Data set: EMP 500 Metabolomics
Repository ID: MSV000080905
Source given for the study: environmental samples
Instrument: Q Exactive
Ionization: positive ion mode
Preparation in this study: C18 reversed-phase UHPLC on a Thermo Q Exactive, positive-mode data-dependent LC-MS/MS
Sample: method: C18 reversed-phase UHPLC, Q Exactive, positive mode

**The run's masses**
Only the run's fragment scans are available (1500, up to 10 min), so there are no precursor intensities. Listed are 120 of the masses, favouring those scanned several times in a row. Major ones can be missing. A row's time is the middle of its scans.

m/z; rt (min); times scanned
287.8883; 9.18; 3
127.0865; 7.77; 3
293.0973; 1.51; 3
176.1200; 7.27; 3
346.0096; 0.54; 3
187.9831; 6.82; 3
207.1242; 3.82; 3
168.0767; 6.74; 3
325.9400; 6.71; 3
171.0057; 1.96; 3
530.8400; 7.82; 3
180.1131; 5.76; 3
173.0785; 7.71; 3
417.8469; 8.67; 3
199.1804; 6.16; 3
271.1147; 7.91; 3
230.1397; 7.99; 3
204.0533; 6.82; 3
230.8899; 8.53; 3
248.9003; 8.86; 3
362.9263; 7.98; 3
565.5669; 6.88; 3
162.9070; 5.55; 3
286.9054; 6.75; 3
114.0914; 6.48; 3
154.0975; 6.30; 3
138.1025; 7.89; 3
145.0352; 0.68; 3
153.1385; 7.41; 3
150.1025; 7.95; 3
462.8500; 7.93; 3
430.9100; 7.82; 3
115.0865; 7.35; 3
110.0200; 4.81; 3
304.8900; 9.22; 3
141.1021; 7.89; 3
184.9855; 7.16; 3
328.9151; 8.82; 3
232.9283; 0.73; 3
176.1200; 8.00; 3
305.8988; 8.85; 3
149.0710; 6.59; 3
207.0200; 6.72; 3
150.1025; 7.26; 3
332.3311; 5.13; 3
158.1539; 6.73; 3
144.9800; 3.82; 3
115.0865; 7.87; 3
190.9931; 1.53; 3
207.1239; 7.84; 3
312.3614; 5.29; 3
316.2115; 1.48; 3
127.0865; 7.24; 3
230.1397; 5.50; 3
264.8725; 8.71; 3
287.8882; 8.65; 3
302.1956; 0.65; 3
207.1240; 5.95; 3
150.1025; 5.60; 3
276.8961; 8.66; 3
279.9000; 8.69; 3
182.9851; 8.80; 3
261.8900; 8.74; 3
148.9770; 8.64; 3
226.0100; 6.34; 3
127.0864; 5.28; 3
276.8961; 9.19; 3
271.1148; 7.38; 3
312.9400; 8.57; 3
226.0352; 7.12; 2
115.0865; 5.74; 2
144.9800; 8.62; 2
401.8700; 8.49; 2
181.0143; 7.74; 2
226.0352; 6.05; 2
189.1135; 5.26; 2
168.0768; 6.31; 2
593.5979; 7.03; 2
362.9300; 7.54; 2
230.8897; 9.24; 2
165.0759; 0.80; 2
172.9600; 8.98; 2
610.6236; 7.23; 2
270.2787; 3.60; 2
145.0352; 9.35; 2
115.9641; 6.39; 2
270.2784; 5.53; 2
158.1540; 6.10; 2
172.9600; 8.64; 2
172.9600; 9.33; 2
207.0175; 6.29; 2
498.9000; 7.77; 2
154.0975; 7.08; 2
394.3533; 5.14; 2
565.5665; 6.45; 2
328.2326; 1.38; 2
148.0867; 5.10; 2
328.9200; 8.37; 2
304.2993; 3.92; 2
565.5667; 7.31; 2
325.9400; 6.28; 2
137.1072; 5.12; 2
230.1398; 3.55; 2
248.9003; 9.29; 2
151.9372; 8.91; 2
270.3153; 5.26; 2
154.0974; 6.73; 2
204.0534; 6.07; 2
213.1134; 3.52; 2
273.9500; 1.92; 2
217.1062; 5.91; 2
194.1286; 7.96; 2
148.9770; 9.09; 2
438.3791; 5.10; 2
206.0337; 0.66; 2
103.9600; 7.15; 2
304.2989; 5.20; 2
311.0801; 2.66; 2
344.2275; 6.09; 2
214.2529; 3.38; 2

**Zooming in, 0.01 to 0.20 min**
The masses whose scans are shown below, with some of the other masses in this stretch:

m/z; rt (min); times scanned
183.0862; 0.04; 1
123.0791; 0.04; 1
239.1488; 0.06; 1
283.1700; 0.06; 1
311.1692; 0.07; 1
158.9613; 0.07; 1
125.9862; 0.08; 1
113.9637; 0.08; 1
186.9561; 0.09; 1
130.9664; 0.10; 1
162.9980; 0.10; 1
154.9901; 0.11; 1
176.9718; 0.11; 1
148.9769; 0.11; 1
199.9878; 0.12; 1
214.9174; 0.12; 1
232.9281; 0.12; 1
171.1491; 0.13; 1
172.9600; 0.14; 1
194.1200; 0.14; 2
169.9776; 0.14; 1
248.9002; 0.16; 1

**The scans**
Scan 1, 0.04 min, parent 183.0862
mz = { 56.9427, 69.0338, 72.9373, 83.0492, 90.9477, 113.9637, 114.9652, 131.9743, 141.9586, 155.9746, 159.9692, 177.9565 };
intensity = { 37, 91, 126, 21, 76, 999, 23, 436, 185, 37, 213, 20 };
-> Composition C6H15O6+; not identified further. Much of the strong signal is not assigned to this ion.

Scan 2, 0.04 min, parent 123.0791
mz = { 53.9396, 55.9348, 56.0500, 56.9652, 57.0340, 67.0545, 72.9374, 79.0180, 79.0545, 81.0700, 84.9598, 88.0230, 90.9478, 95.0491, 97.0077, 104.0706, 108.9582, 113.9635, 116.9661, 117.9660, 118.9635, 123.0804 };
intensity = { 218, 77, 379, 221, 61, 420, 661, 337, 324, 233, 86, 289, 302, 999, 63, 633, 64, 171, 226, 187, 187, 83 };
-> Ion formula probably C8H11O+.

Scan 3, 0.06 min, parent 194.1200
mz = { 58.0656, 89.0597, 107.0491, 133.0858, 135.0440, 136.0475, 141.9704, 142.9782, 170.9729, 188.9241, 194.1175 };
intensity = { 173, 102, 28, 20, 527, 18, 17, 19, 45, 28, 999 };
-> C11H16NO2+; most likely C11H15NO2 as [M+H]+. No structure assigned. Confidence 0.84.
Peak assignments:
194.1175 C11H16NO2+ precursor
135.0440 C8H7O2+ (loss of C3H9N)
107.0491 C7H7O+ (loss of C4H9NO)
58.0656 C3H8N+
Possible structures for C11H15NO2 [M+H]+ (probability):
Butyl 4-aminobenzoate, CCCCOC(=O)c1ccc(N)cc1, p=0.20
pentyl pyridine-4-carboxylate, CCCCCOC(=O)c1ccncc1, p=0.04
not listed, p=0.76

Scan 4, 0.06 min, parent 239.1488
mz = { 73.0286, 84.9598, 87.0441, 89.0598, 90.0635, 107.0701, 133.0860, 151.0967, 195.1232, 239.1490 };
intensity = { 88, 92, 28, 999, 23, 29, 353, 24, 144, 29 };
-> Likely pentaethylene glycol, OCCOCCOCCOCCOCCO or a close isomer (C10H22O6, [M+H]+). Confidence 0.81. Likely class: Organooxygen compounds.
Peak assignments:
239.1490 C10H23O6+ precursor
195.1232 C8H19O5+ (loss of C2H4O)
133.0860 C6H13O3+
89.0598 C4H9O2+
73.0286 C3H5O2+
Possible structures for C10H22O6 [M+H]+ (probability):
pentaethylene glycol, OCCOCCOCCOCCOCCO, p=0.43
not listed, p=0.57

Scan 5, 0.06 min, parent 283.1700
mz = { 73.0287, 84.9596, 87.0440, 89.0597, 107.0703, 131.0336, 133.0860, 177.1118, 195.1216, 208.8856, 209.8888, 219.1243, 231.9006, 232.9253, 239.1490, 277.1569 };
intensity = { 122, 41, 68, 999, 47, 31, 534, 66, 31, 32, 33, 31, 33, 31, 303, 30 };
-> By mass alone: 89.0597 C4H9O2+, 87.0440 C4H7O2+, 73.0287 C3H5O2+. Commonly read as 89.0597 (polyethylene glycol unit), though other structures fit.

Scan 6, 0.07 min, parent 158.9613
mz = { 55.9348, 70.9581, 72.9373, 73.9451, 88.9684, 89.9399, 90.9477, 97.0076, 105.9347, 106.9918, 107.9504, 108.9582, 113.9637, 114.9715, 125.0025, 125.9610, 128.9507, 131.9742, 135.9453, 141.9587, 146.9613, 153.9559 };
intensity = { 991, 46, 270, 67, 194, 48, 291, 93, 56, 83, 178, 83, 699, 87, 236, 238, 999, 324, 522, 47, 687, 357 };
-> Reads as salt cluster ion. Confidence 0.80.

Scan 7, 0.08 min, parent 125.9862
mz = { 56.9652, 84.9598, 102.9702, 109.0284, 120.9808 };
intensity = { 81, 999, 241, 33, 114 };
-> Probably not a sample metabolite as such: calcium adduct ion, CaC3H4NO2+. Confidence 0.65.

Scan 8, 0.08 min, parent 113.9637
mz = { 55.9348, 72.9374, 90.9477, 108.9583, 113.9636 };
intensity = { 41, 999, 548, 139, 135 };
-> Probably not a sample metabolite as such: iron adduct ion, FeC2H4NO+. Confidence 0.97.

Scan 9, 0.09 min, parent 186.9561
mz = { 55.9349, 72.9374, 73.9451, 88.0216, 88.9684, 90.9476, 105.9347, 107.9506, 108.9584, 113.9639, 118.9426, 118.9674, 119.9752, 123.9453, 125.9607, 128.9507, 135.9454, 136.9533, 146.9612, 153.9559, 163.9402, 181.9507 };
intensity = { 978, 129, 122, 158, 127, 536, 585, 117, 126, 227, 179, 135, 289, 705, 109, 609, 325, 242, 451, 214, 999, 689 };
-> Reads as inorganic or metal-containing ion. Confidence 0.80.

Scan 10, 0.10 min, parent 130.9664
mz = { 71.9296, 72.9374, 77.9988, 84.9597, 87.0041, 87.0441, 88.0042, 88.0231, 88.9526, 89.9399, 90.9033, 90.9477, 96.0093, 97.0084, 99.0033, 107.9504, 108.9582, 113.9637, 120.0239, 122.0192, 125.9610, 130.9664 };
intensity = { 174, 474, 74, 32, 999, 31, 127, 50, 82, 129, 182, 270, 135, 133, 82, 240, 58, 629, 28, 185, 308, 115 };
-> Probably not a sample metabolite as such: iron adduct ion, FeC2H5NO2+. Confidence 0.97.

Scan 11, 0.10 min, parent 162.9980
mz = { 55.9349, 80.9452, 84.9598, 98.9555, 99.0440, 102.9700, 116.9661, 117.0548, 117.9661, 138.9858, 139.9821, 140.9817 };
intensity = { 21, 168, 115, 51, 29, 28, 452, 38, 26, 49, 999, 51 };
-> Reads as inorganic or metal-containing ion. Confidence 0.80.

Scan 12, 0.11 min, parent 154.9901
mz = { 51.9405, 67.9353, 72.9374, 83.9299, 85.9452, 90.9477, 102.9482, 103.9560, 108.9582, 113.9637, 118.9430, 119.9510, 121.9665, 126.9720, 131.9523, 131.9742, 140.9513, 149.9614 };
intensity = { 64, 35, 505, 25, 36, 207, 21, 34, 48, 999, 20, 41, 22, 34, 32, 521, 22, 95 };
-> Reads as inorganic or metal-containing ion. Confidence 0.80.

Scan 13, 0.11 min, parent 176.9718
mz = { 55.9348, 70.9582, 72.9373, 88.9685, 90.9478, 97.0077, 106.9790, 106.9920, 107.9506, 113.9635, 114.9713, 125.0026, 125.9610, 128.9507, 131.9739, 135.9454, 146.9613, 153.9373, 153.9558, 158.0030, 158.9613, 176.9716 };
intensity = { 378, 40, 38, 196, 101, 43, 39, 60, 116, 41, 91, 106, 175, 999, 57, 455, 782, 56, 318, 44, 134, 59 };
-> Reads as inorganic or metal-containing ion. Confidence 0.80.

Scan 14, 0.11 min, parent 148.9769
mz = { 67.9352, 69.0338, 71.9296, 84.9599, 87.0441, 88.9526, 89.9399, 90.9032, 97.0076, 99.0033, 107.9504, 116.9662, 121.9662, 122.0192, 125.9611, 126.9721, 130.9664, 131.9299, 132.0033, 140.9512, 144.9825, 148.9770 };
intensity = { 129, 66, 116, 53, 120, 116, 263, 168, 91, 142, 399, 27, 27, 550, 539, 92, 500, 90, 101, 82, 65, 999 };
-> Reads as inorganic or metal-containing ion. Confidence 0.80.

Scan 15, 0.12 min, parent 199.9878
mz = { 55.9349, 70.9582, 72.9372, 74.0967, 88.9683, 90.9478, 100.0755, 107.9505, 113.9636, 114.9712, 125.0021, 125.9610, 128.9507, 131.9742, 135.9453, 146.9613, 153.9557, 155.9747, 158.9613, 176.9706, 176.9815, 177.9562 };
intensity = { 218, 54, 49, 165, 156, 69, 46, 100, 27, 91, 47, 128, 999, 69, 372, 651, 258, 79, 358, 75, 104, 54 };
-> Reads as inorganic or metal-containing ion. Confidence 0.80.

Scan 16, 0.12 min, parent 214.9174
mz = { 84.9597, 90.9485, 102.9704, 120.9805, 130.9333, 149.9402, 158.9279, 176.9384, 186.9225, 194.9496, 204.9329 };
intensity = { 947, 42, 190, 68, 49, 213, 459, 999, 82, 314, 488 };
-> Reads as inorganic or metal-containing ion. Confidence 0.80.

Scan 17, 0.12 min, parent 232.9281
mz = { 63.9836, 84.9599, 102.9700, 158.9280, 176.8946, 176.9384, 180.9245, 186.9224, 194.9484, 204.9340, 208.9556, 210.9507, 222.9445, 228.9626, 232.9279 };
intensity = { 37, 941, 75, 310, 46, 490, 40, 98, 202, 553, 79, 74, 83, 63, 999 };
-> Reads as inorganic or metal-containing ion. Confidence 0.80.

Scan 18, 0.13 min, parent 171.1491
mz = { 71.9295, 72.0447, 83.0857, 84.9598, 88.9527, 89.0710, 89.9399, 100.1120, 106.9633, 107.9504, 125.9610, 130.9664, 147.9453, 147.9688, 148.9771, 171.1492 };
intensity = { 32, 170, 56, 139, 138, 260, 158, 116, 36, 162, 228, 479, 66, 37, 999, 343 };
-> Ion formula probably C9H19N2O+. Much of the strong signal is not assigned to this ion.

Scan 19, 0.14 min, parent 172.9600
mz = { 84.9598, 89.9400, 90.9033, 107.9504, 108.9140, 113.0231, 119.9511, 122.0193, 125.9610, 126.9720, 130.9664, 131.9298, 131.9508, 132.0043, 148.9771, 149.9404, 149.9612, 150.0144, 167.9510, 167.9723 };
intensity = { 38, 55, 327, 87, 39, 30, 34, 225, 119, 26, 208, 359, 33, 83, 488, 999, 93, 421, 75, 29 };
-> Reads as inorganic or metal-containing ion. Confidence 0.80.

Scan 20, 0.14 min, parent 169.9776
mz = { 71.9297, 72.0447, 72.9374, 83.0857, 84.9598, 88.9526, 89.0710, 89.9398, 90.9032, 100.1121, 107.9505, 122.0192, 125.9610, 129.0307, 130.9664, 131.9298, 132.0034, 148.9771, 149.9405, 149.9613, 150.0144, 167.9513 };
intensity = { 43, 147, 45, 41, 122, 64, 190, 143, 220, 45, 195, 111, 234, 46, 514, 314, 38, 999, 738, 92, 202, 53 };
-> Reads as inorganic or metal-containing ion. Confidence 0.80.

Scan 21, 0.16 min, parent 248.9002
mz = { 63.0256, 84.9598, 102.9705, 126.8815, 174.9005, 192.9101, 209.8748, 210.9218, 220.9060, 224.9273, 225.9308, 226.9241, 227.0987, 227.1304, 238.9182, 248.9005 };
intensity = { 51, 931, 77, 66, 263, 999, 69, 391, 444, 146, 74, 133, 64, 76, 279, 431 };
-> Reads as inorganic or metal-containing ion. Confidence 0.80.

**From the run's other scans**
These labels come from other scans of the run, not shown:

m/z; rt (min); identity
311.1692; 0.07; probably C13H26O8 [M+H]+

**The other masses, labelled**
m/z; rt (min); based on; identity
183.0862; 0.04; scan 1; probably C6H15O6+ (the spectrum may be mixed)
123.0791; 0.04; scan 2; tentatively C8H11O+
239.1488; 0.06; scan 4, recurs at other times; likely pentaethylene glycol or an isomer, C10H22O6 [M+H]+, usually a lab contaminant (perhaps background, or a peak's tail)
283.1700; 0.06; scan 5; no label
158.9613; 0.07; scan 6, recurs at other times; probably a salt cluster ion (perhaps background, or a peak's tail)
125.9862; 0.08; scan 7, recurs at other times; probably a calcium adduct ion (perhaps background, or a peak's tail)
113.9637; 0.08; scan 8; probably an iron adduct ion
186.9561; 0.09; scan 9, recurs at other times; probably an inorganic or metal-containing ion (perhaps background, or a peak's tail)
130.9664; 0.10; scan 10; probably an iron adduct ion
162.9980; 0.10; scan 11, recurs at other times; probably an inorganic or metal-containing ion (perhaps background, or a peak's tail)
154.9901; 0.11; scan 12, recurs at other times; probably an inorganic or metal-containing ion (perhaps background, or a peak's tail)
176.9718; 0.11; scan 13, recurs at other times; probably an inorganic or metal-containing ion (perhaps background, or a peak's tail)
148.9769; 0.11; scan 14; probably an inorganic or metal-containing ion
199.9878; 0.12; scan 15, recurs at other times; probably an inorganic or metal-containing ion (perhaps background, or a peak's tail)
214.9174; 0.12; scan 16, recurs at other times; probably an inorganic or metal-containing ion (perhaps background, or a peak's tail)
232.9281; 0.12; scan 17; probably an inorganic or metal-containing ion
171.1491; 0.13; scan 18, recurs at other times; tentatively C9H19N2O+ (the spectrum may be mixed) (perhaps background, or a peak's tail)
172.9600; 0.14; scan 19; probably an inorganic or metal-containing ion
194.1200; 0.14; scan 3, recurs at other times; probably C11H15NO2 [M+H]+ (perhaps background, or a peak's tail)
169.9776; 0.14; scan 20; probably an inorganic or metal-containing ion
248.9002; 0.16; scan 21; probably an inorganic or metal-containing ion